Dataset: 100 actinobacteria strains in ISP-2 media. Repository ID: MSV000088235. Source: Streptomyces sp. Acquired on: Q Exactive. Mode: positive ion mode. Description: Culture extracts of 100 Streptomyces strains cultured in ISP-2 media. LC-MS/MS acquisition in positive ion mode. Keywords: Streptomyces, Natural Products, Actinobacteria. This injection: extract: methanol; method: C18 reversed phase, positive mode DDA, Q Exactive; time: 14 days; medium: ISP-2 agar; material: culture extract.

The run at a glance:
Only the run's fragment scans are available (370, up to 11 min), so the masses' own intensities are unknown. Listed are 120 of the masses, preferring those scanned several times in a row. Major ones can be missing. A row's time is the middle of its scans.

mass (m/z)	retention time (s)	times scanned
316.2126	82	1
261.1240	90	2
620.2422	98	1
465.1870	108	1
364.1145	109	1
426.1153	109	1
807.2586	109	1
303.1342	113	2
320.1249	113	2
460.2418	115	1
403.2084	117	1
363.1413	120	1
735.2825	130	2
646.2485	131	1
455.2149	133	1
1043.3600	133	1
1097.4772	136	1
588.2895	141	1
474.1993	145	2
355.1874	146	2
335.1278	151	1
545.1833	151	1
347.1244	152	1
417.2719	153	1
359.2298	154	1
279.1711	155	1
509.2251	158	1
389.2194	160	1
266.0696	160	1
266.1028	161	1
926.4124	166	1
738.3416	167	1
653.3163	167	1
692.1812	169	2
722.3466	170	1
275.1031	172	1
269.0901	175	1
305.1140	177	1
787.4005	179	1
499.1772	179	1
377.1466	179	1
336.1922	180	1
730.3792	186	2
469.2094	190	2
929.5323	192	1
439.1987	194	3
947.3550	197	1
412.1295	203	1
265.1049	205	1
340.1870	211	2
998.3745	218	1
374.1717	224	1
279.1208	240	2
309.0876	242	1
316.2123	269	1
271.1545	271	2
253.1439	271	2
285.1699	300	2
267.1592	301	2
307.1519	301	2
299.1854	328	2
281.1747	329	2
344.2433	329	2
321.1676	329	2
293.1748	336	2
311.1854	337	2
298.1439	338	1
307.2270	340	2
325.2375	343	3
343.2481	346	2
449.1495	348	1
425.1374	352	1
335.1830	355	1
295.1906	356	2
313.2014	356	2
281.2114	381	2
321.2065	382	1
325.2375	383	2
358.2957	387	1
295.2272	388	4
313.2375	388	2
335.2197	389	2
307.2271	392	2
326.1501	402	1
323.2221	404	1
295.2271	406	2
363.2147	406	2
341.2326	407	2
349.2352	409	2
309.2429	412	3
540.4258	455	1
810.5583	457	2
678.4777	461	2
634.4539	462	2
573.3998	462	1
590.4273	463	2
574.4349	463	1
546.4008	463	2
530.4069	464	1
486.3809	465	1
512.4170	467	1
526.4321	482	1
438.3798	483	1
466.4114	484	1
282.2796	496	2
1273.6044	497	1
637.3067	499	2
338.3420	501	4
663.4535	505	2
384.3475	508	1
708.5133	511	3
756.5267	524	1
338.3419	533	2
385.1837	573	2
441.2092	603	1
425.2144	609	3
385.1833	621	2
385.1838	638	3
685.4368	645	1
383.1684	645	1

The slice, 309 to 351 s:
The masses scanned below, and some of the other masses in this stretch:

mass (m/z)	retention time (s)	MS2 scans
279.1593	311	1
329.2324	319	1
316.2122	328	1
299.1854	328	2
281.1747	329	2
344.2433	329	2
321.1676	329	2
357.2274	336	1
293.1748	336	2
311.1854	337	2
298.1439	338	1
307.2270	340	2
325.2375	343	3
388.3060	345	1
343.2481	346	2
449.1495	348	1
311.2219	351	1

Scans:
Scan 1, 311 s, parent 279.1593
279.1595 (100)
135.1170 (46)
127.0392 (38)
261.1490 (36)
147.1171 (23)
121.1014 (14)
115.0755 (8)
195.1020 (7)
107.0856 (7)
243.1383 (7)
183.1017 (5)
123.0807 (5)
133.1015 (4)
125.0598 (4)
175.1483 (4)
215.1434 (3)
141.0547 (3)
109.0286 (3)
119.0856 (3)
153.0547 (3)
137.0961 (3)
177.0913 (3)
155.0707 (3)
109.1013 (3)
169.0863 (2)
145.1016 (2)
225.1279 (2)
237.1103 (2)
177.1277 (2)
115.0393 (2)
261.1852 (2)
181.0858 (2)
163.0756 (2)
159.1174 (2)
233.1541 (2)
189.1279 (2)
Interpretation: C16H23O4+; most likely C16H22O4 as [M+H]+. No structure assigned.
Peak formulas, by exact mass: 107.0856 = C8H11+ (C8H12O4 lost); 109.0286 = C6H5O2+ (C10H18O2 lost); 109.1013 = C8H13+ (C8H10O4 lost); 115.0393 = C5H7O3+ (C11H16O lost); 115.0755 = C6H11O2+ (C10H12O2 lost); 119.0856 = C9H11+ (C7H12O4 lost); 121.1014 = C9H13+ (C7H10O4 lost); 123.0807 = C8H11O+ (C8H12O3 lost); 125.0598 = C7H9O2+ (C9H14O2 lost); 127.0392 = C6H7O3+ (C10H16O lost); 133.1015 = C10H13+ (C6H10O4 lost); 135.1170 = C10H15+ (C6H8O4 lost); 137.0961 = C9H13O+ (C7H10O3 lost); 141.0547 = C7H9O3+ (C9H14O lost); 145.1016 = C11H13+ (C5H10O4 lost); 147.1171 = C11H15+ (C5H8O4 lost); 153.0547 = C8H9O3+ (C8H14O lost); 155.0707 = C8H11O3+ (C8H12O lost); 159.1174 = C12H15+ (C4H8O4 lost); 163.0756 = C10H11O2+ (C6H12O2 lost); 169.0863 = C9H13O3+ (C7H10O lost); 175.1483 = C13H19+ (C3H4O4 lost); 177.0913 = C11H13O2+ (C5H10O2 lost); 177.1277 = C12H17O+ (C4H6O3 lost); 181.0858 = C10H13O3+ (C6H10O lost); 183.1017 = C10H15O3+ (C6H8O lost); 189.1279 = C13H17O+ (C3H6O3 lost); 195.1020 = C11H15O3+ (C5H8O lost); 215.1434 = C15H19O+ (CH2O2 + H2O lost); 225.1279 = C16H17O+ (3 H2O lost); 233.1541 = C15H21O2+ (CH2O2 lost); 243.1383 = C16H19O2+ (2 H2O lost); 261.1490 = C16H21O3+ (H2O lost); 279.1595 = C16H23O4+ precursor

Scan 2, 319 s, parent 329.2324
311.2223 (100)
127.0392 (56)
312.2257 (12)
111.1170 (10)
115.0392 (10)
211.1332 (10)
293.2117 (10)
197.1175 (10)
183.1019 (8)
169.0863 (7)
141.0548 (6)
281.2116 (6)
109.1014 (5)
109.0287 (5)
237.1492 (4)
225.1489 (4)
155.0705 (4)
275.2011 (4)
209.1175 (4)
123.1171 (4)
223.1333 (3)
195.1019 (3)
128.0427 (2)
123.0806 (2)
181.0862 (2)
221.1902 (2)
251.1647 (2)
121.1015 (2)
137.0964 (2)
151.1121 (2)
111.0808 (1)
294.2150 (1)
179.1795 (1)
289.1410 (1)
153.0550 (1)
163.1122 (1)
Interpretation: C18H33O5+; most likely C18H32O5 as [M+H]+. No structure assigned.
Peak formulas, by exact mass: 109.0287 = C6H5O2+; 109.1014 = C8H13+; 111.1170 = C8H15+; 115.0392 = C5H7O3+; 127.0392 = C6H7O3+; 141.0548 = C7H9O3+ (C11H24O2 lost); 169.0863 = C9H13O3+ (C9H20O2 lost); 183.1019 = C10H15O3+ (C8H18O2 lost); 197.1175 = C11H17O3+ (C7H16O2 lost); 211.1332 = C12H19O3+ (C6H14O2 lost); 281.2116 = C17H29O3+ (CH4O2 lost); 293.2117 = C18H29O3+ (2 H2O lost); 311.2223 = C18H31O4+ (H2O lost)

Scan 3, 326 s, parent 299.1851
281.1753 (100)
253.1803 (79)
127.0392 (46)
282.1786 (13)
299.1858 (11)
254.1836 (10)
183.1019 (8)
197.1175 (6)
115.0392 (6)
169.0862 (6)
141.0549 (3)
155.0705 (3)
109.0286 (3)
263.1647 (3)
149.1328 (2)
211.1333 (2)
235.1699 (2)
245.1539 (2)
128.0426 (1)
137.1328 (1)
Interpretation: C16H27O5+; most likely C16H26O5 as [M+H]+. No structure assigned.
Peak formulas, by exact mass: 115.0392 = C5H7O3+ (C11H20O2 lost); 127.0392 = C6H7O3+ (C10H20O2 lost); 169.0862 = C9H13O3+ (C7H14O2 lost); 183.1019 = C10H15O3+ (C6H12O2 lost); 197.1175 = C11H17O3+ (C5H10O2 lost); 253.1803 = C15H25O3+ (CH2O2 lost); 281.1753 = C16H25O4+ (H2O lost); 299.1858 = C16H27O5+ precursor

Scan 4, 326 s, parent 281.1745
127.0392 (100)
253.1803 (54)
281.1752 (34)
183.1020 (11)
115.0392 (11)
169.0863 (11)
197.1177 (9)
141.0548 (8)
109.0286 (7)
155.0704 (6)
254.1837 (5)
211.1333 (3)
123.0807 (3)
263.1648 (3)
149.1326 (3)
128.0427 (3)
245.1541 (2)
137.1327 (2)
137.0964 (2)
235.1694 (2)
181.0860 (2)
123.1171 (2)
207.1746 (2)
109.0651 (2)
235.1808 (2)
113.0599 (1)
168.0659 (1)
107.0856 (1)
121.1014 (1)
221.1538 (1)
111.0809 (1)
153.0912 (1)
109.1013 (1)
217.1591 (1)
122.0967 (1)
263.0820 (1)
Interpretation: Appears at about the same time as scan 3, and together they fit one molecule, C16H26O5, as [M+H]+ there and [M+H-H2O]+ here. That would make the ion C16H25O4+.
Peak formulas, by exact mass: 109.0286 = C6H5O2+ (C10H20O2 lost); 115.0392 = C5H7O3+ (C11H18O lost); 127.0392 = C6H7O3+ (C10H18O lost); 141.0548 = C7H9O3+ (C9H16O lost); 155.0704 = C8H11O3+ (C8H14O lost); 169.0863 = C9H13O3+ (C7H12O lost); 183.1020 = C10H15O3+ (C6H10O lost); 197.1177 = C11H17O3+ (C5H8O lost); 253.1803 = C15H25O3+ (CO lost); 281.1752 = C16H25O4+ precursor

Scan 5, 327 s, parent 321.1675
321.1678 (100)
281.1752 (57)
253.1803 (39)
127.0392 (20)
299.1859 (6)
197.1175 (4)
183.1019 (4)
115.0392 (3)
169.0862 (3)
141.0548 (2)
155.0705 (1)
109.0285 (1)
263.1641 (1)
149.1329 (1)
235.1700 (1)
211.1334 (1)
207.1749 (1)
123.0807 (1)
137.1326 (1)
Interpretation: Elutes with scan 3, and the two masses fit one molecule, C16H26O5, as [M+H]+ there and [M+Na]+ here. So this ion is probably C16H26NaO5+.
Peak formulas, by exact mass: 115.0392 = C5H7O3+; 127.0392 = C6H7O3+ (C10H19NaO2 lost); 169.0862 = C9H13O3+ (C7H13NaO2 lost); 183.1019 = C10H15O3+ (C6H11NaO2 lost); 197.1175 = C11H17O3+ (C5H9NaO2 lost); 253.1803 = C15H25O3+ (CHNaO2 lost); 281.1752 = C16H25O4+ (HNaO lost); 321.1678 = C16H26NaO5+ precursor

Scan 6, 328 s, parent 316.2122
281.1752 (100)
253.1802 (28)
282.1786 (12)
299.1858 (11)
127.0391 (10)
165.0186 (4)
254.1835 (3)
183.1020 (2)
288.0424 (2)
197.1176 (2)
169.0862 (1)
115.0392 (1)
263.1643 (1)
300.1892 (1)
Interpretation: Comes out with scan 3, and the two masses fit one molecule, C16H26O5, as [M+H]+ there and [M+NH4]+ here. The ion is then C16H30NO5+.
Peak formulas, by exact mass: 127.0391 = C6H7O3+ (C10H23NO2 lost); 253.1802 = C15H25O3+ (CH5NO2 lost); 281.1752 = C16H25O4+ (H2O + NH3 lost); 299.1858 = C16H27O5+ (NH3 lost)

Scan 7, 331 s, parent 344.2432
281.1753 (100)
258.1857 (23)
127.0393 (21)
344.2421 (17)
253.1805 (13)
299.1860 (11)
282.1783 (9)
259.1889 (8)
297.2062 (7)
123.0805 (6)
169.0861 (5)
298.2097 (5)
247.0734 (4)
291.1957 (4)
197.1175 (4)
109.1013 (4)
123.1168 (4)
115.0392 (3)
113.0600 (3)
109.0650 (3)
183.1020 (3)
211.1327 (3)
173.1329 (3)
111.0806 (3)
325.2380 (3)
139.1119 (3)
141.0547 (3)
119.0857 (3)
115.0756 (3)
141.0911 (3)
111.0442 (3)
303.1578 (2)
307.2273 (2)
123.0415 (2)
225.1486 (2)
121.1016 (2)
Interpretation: Composition C18H34NO5+; not identified further.
Peak formulas, by exact mass: 123.0805 = C8H11O+; 127.0393 = C6H7O3+; 169.0861 = C9H13O3+ (C9H21NO2 lost); 197.1175 = C11H17O3+ (C7H17NO2 lost); 253.1805 = C15H25O3+ (C3H9NO2 lost); 258.1857 = C17H24NO+; 281.1753 = C16H25O4+; 291.1957 = C18H27O3+ (2 H2O + NH3 lost); 297.2062 = C17H29O4+ (CH5NO lost); 299.1860 = C16H27O5+ (C2H7N lost); 344.2421 = C18H34NO5+ precursor

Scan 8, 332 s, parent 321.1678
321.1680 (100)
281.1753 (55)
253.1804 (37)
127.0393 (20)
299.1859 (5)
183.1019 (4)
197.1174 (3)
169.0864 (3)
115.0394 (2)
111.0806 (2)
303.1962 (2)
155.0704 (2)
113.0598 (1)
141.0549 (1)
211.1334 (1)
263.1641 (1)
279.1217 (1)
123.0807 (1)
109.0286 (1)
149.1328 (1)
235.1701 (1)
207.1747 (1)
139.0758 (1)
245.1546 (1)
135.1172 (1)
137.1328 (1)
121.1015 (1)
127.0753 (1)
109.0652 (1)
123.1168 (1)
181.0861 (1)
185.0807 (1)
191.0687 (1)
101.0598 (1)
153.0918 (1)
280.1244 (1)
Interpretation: Comes out with scan 3, and the two masses fit one molecule, C16H26O5, as [M+H]+ there and [M+Na]+ here. So this ion is probably C16H26NaO5+.
Peak formulas, by exact mass: 115.0394 = C5H7O3+; 127.0393 = C6H7O3+ (C10H19NaO2 lost); 169.0864 = C9H13O3+ (C7H13NaO2 lost); 183.1019 = C10H15O3+ (C6H11NaO2 lost); 197.1174 = C11H17O3+ (C5H9NaO2 lost); 253.1804 = C15H25O3+ (CHNaO2 lost); 281.1753 = C16H25O4+ (HNaO lost); 321.1680 = C16H26NaO5+ precursor

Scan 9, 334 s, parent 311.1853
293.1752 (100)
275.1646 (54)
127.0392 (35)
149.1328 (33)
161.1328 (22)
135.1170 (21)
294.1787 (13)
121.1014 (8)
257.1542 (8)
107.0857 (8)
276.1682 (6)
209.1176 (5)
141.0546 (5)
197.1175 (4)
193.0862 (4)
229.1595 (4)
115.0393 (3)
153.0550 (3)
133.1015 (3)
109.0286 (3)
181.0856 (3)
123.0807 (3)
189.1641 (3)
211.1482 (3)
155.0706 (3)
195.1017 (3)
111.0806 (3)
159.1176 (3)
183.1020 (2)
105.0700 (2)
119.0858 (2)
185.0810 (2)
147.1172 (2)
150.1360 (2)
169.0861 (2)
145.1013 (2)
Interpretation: Composition C17H27O5+; not identified further.
Peak formulas, by exact mass: 107.0857 = C8H11+; 121.1014 = C9H13+ (C8H14O5 lost); 127.0392 = C6H7O3+ (C11H20O2 lost); 135.1170 = C10H15+ (C7H12O5 lost); 141.0546 = C7H9O3+ (C10H18O2 lost); 149.1328 = C11H17+ (C6H10O5 lost); 161.1328 = C12H17+ (C5H10O5 lost); 197.1175 = C11H17O3+ (C6H10O2 lost); 209.1176 = C12H17O3+ (C5H10O2 lost); 257.1542 = C17H21O2+ (3 H2O lost); 275.1646 = C17H23O3+ (2 H2O lost); 293.1752 = C17H25O4+ (H2O lost)

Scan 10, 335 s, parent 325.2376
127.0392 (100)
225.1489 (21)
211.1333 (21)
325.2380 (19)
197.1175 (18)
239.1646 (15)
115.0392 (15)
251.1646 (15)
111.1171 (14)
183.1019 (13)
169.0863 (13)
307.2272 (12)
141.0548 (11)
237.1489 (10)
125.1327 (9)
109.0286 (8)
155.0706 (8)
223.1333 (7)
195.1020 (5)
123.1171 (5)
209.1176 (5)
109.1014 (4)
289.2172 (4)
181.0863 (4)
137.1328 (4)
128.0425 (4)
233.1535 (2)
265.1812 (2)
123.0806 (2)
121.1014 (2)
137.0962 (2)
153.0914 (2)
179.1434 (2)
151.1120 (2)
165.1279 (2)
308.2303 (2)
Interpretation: C19H33O4+; most likely C19H32O4 as [M+H]+. No structure assigned.
Peak formulas, by exact mass: 109.0286 = C6H5O2+; 109.1014 = C8H13+; 111.1171 = C8H15+; 115.0392 = C5H7O3+; 123.1171 = C9H15+; 125.1327 = C9H17+; 127.0392 = C6H7O3+ (C13H26O lost); 141.0548 = C7H9O3+ (C12H24O lost); 155.0706 = C8H11O3+ (C11H22O lost); 169.0863 = C9H13O3+ (C10H20O lost); 183.1019 = C10H15O3+ (C9H18O lost); 195.1020 = C11H15O3+ (C8H18O lost); 197.1175 = C11H17O3+ (C8H16O lost); 209.1176 = C12H17O3+ (C7H16O lost); 211.1333 = C12H19O3+ (C7H14O lost); 223.1333 = C13H19O3+ (C6H14O lost); 225.1489 = C13H21O3+ (C6H12O lost); 237.1489 = C14H21O3+ (C5H12O lost); 239.1646 = C14H23O3+ (C5H10O lost); 251.1646 = C15H23O3+ (C4H10O lost); 289.2172 = C19H29O2+ (2 H2O lost); 307.2272 = C19H31O3+ (H2O lost); 325.2380 = C19H33O4+ precursor

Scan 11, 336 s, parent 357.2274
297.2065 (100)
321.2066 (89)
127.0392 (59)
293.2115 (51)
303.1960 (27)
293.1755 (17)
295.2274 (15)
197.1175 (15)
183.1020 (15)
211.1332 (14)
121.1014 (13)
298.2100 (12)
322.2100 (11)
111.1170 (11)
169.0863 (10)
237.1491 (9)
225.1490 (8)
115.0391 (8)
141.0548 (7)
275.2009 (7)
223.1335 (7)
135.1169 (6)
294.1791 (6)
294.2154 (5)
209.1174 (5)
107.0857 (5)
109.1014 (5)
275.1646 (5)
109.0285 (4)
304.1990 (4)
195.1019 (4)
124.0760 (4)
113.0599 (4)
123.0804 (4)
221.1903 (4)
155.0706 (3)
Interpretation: C19H33O6+; most likely C19H32O6 as [M+H]+. No structure assigned.
Peak formulas, by exact mass: 107.0857 = C8H11+; 109.0285 = C6H5O2+; 109.1014 = C8H13+; 111.1170 = C8H15+; 115.0391 = C5H7O3+; 121.1014 = C9H13+; 127.0392 = C6H7O3+; 135.1169 = C10H15+; 141.0548 = C7H9O3+; 169.0863 = C9H13O3+ (C10H20O3 lost); 183.1020 = C10H15O3+ (C9H18O3 lost); 195.1019 = C11H15O3+ (C8H18O3 lost); 197.1175 = C11H17O3+ (C8H16O3 lost); 209.1174 = C12H17O3+ (C7H16O3 lost); 211.1332 = C12H19O3+ (C7H14O3 lost); 223.1335 = C13H19O3+ (C6H14O3 lost); 225.1490 = C13H21O3+ (C6H12O3 lost); 237.1491 = C14H21O3+ (C5H12O3 lost); 275.1646 = C17H23O3+; 275.2009 = C18H27O2+; 293.1755 = C17H25O4+; 293.2115 = C18H29O3+ (CH2O2 + H2O lost); 295.2274 = C18H31O3+ (CH2O3 lost); 297.2065 = C17H29O4+ (C2H4O2 lost); 303.1960 = C19H27O3+ (3 H2O lost); 321.2066 = C19H29O4+ (2 H2O lost)

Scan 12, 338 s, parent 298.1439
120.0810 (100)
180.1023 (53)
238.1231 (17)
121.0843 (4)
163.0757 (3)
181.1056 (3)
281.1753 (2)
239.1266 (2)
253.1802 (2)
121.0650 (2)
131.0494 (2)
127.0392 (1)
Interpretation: C18H20NO3+; most likely C18H19NO3 as [M+H]+. No structure assigned. Likely class: Carboxylic acids and derivatives.
Chance of each structure for C18H19NO3 [M+H]+: 20% methyl 3-phenyl-2-[(2-phenylacetyl)amino]propanoate, COC(=O)C(Cc1ccccc1)NC(=O)Cc1ccccc1 (in silico); 80% none of these
Peak formulas, by exact mass: 120.0810 = C8H10N+ (C10H10O3 lost); 180.1023 = C10H14NO2+ (C8H6O lost); 238.1231 = C16H16NO+ (C2H4O2 lost)

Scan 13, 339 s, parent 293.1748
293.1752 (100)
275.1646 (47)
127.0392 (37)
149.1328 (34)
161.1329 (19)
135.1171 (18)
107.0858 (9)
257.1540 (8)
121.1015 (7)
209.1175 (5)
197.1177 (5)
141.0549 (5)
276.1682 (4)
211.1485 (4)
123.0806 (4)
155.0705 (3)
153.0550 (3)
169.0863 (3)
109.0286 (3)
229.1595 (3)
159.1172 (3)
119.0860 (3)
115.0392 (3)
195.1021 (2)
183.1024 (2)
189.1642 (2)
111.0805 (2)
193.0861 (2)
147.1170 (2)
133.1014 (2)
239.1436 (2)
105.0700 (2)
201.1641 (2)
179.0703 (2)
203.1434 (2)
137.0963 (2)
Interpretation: Composition C17H25O4+; not identified further.
Peak formulas, by exact mass: 105.0700 = C8H9+ (C9H16O4 lost); 107.0858 = C8H11+ (C9H14O4 lost); 109.0286 = C6H5O2+ (C11H20O2 lost); 111.0805 = C7H11O+ (C10H14O3 lost); 115.0392 = C5H7O3+ (C12H18O lost); 119.0860 = C9H11+ (C8H14O4 lost); 121.1015 = C9H13+ (C8H12O4 lost); 123.0806 = C8H11O+ (C9H14O3 lost); 127.0392 = C6H7O3+ (C11H18O lost); 133.1014 = C10H13+ (C7H12O4 lost); 135.1171 = C10H15+ (C7H10O4 lost); 141.0549 = C7H9O3+ (C10H16O lost); 147.1170 = C11H15+ (C6H10O4 lost); 149.1328 = C11H17+ (C6H8O4 lost); 153.0550 = C8H9O3+ (C9H16O lost); 155.0705 = C8H11O3+ (C9H14O lost); 159.1172 = C12H15+ (C5H10O4 lost); 161.1329 = C12H17+ (C5H8O4 lost); 169.0863 = C9H13O3+ (C8H12O lost); 179.0703 = C10H11O3+ (C7H14O lost); 183.1024 = C10H15O3+ (C7H10O lost); 189.1642 = C14H21+ (C3H4O4 lost); 193.0861 = C11H13O3+ (C6H12O lost); 195.1021 = C11H15O3+ (C6H10O lost); 197.1177 = C11H17O3+ (C6H8O lost); 201.1641 = C15H21+ (C2H4O4 lost); 209.1175 = C12H17O3+ (C5H8O lost); 211.1485 = C16H19+; 229.1595 = C16H21O+ (CH2O2 + H2O lost); 239.1436 = C17H19O+ (3 H2O lost); 257.1540 = C17H21O2+ (2 H2O lost); 275.1646 = C17H23O3+ (H2O lost); 293.1752 = C17H25O4+ precursor

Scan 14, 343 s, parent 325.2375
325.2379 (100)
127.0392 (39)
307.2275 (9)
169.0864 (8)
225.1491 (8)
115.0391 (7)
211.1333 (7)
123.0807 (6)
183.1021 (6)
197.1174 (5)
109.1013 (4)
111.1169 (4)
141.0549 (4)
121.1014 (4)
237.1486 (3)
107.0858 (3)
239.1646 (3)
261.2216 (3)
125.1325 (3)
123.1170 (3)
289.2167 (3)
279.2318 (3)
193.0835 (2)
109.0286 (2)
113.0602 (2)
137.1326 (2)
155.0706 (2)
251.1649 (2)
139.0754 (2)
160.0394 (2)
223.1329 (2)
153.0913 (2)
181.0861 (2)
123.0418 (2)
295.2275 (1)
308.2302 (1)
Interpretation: C19H33O4+; most likely C19H32O4 as [M+H]+. No structure assigned.
Peak formulas, by exact mass: 107.0858 = C8H11+; 109.0286 = C6H5O2+; 109.1013 = C8H13+; 111.1169 = C8H15+; 113.0602 = C6H9O2+; 115.0391 = C5H7O3+; 121.1014 = C9H13+; 123.0807 = C8H11O+; 123.1170 = C9H15+; 125.1325 = C9H17+; 127.0392 = C6H7O3+ (C13H26O lost); 137.1326 = C10H17+ (C9H16O4 lost); 139.0754 = C8H11O2+ (C11H22O2 lost); 141.0549 = C7H9O3+ (C12H24O lost); 153.0913 = C9H13O2+ (C10H20O2 lost); 155.0706 = C8H11O3+ (C11H22O lost); 169.0864 = C9H13O3+ (C10H20O lost); 181.0861 = C10H13O3+ (C9H20O lost); 183.1021 = C10H15O3+ (C9H18O lost); 197.1174 = C11H17O3+ (C8H16O lost); 211.1333 = C12H19O3+ (C7H14O lost); 223.1329 = C13H19O3+ (C6H14O lost); 225.1491 = C13H21O3+ (C6H12O lost); 237.1486 = C14H21O3+ (C5H12O lost); 239.1646 = C14H23O3+ (C5H10O lost); 251.1649 = C15H23O3+ (C4H10O lost); 261.2216 = C18H29O+ (CH2O2 + H2O lost); 279.2318 = C18H31O2+ (CH2O2 lost); 289.2167 = C19H29O2+ (2 H2O lost); 307.2275 = C19H31O3+ (H2O lost); 325.2379 = C19H33O4+ precursor

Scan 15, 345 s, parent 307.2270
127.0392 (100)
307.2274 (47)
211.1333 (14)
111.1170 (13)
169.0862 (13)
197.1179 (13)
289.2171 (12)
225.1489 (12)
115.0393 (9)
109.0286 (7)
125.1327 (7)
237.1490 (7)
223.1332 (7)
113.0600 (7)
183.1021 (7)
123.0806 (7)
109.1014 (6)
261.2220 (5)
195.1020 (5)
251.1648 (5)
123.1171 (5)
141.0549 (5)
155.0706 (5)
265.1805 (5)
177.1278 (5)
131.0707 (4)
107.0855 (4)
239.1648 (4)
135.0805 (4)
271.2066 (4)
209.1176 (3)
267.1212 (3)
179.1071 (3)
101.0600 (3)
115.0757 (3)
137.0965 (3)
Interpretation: Comes out with scan 10, and together they fit one molecule, C19H32O4, as [M+H]+ there and [M+H-H2O]+ here. So this ion is probably C19H31O3+.
Peak formulas, by exact mass: 109.0286 = C6H5O2+ (C13H26O lost); 109.1014 = C8H13+ (C11H18O3 lost); 111.1170 = C8H15+ (C11H16O3 lost); 113.0600 = C6H9O2+ (C13H22O lost); 115.0393 = C5H7O3+ (C14H24 lost); 123.0806 = C8H11O+ (C11H20O2 lost); 123.1171 = C9H15+ (C10H16O3 lost); 125.1327 = C9H17+ (C10H14O3 lost); 127.0392 = C6H7O3+ (C13H24 lost); 131.0707 = C6H11O3+ (C13H20 lost); 141.0549 = C7H9O3+ (C12H22 lost); 155.0706 = C8H11O3+ (C11H20 lost); 169.0862 = C9H13O3+ (C10H18 lost); 177.1278 = C12H17O+ (C7H14O2 lost); 183.1021 = C10H15O3+ (C9H16 lost); 195.1020 = C11H15O3+ (C8H16 lost); 197.1179 = C11H17O3+ (C8H14 lost); 211.1333 = C12H19O3+ (C7H12 lost); 223.1332 = C13H19O3+ (C6H12 lost); 225.1489 = C13H21O3+ (C6H10 lost); 237.1490 = C14H21O3+ (C5H10 lost); 251.1648 = C15H23O3+ (C4H8 lost); 261.2220 = C18H29O+ (CH2O2 lost); 265.1805 = C16H25O3+ (C3H6 lost); 289.2171 = C19H29O2+ (H2O lost); 307.2274 = C19H31O3+ precursor

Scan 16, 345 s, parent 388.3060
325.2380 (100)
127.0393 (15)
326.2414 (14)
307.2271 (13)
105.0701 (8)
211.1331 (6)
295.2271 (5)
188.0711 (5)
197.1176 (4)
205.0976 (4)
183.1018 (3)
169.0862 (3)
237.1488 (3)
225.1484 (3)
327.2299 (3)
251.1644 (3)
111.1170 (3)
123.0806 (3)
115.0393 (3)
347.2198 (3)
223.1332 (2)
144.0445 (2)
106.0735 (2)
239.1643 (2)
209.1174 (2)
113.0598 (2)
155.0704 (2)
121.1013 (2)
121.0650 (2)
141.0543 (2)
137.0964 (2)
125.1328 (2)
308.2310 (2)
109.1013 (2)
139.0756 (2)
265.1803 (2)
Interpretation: Best ion formula, uncertain: C21H42NO5+.
Chance of each structure for C21H38O5 [M+NH4]+: 16% CCOC(=O)C(C)(C)C(C)(C)CCCCC(=O)CCCCCCC(=O)O; 7% diethyl 2,2,12,12-tetramethyl-7-oxotridecanedioate, CCOC(=O)C(C)(C)CCCCC(=O)CCCCC(C)(C)C(=O)OCC; 3% CCOC(=O)C(C)(C)CCCCCC(=O)CCCC(C)(C)C(=O)OCC (in silico); 74% none of these
Peak formulas, by exact mass: 105.0701 = C8H9+; 127.0393 = C6H7O3+; 211.1331 = C12H19O3+; 295.2271 = C18H31O3+; 307.2271 = C19H31O3+; 325.2380 = C19H33O4+

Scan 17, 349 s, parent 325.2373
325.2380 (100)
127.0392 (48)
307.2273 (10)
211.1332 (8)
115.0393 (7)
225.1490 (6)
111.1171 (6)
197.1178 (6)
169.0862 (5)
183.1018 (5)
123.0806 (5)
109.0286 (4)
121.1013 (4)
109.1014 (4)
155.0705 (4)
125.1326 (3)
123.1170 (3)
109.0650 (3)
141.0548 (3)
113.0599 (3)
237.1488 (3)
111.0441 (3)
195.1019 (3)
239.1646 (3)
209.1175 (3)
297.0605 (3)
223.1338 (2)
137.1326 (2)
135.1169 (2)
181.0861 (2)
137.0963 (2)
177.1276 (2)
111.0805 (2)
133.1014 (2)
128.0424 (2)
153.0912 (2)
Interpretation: Composition C19H33O4+; not identified further.
Peak formulas, by exact mass: 109.0286 = C6H5O2+; 109.0650 = C7H9O+; 109.1014 = C8H13+; 111.0441 = C6H7O2+; 111.1171 = C8H15+; 113.0599 = C6H9O2+; 115.0393 = C5H7O3+; 121.1013 = C9H13+; 123.0806 = C8H11O+; 123.1170 = C9H15+; 125.1326 = C9H17+; 127.0392 = C6H7O3+ (C13H26O lost); 135.1169 = C10H15+ (C9H18O4 lost); 137.1326 = C10H17+ (C9H16O4 lost); 141.0548 = C7H9O3+ (C12H24O lost); 155.0705 = C8H11O3+ (C11H22O lost); 169.0862 = C9H13O3+ (C10H20O lost); 181.0861 = C10H13O3+ (C9H20O lost); 183.1018 = C10H15O3+ (C9H18O lost); 195.1019 = C11H15O3+ (C8H18O lost); 197.1178 = C11H17O3+ (C8H16O lost); 209.1175 = C12H17O3+ (C7H16O lost); 211.1332 = C12H19O3+ (C7H14O lost); 223.1338 = C13H19O3+ (C6H14O lost); 225.1490 = C13H21O3+ (C6H12O lost); 237.1488 = C14H21O3+ (C5H12O lost); 239.1646 = C14H23O3+ (C5H10O lost); 307.2273 = C19H31O3+ (H2O lost); 325.2380 = C19H33O4+ precursor

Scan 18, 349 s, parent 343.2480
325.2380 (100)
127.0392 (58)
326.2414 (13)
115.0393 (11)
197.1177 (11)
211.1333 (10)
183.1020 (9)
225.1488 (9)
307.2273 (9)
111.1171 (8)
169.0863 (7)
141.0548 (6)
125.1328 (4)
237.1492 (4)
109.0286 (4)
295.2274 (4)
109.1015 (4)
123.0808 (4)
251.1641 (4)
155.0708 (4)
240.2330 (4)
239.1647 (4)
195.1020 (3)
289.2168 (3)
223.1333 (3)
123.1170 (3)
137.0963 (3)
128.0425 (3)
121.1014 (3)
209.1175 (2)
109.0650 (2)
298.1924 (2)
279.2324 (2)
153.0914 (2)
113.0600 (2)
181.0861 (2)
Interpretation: C19H35O5+; most likely C19H34O5 as [M+H]+. No structure assigned.
Peak formulas, by exact mass: 109.0286 = C6H5O2+; 109.1015 = C8H13+; 111.1171 = C8H15+; 115.0393 = C5H7O3+; 123.0808 = C8H11O+; 125.1328 = C9H17+; 127.0392 = C6H7O3+; 141.0548 = C7H9O3+; 169.0863 = C9H13O3+ (C10H22O2 lost); 183.1020 = C10H15O3+ (C9H20O2 lost); 197.1177 = C11H17O3+ (C8H18O2 lost); 211.1333 = C12H19O3+ (C7H16O2 lost); 225.1488 = C13H21O3+ (C6H14O2 lost); 295.2274 = C18H31O3+ (CH4O2 lost); 307.2273 = C19H31O3+ (2 H2O lost); 325.2380 = C19H33O4+ (H2O lost)

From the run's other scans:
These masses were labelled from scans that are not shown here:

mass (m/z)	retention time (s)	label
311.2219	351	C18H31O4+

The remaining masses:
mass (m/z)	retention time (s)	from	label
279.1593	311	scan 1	probably C16H22O4 [M+H]+
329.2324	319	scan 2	probably C18H32O5 [M+H]+
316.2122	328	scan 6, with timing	probably [M+NH4]+ of the molecule that gives 299.1854 (C16H26O5)
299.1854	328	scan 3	probably C16H26O5 [M+H]+
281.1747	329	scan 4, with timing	probably [M+H-H2O]+ of the molecule that gives 299.1854 (C16H26O5)
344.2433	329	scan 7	C18H34NO5+
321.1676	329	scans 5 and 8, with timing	probably [M+Na]+ of the molecule that gives 299.1854 (C16H26O5)
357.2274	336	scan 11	probably C19H32O6 [M+H]+
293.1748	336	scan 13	C17H25O4+
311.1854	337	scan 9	C17H27O5+
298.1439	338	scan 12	probably C18H19NO3 [M+H]+
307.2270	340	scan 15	C19H31O3+
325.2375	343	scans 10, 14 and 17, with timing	probably [M+H-H2O]+ of the molecule that gives 343.2481 (C19H34O5)
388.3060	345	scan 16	tentatively C21H42NO5+
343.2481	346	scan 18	probably C19H34O5 [M+H]+
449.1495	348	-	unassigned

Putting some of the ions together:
- At 328 s, 4 masses probably come from one molecule, C16H26O5: 299.1854 [M+H]+, 321.1676 [M+Na]+, 316.2122 [M+NH4]+ and 281.1747 [M+H-H2O]+.
- At 346 s, 2 masses probably come from one molecule, C19H34O5: 343.2481 [M+H]+ and 325.2375 [M+H-H2O]+.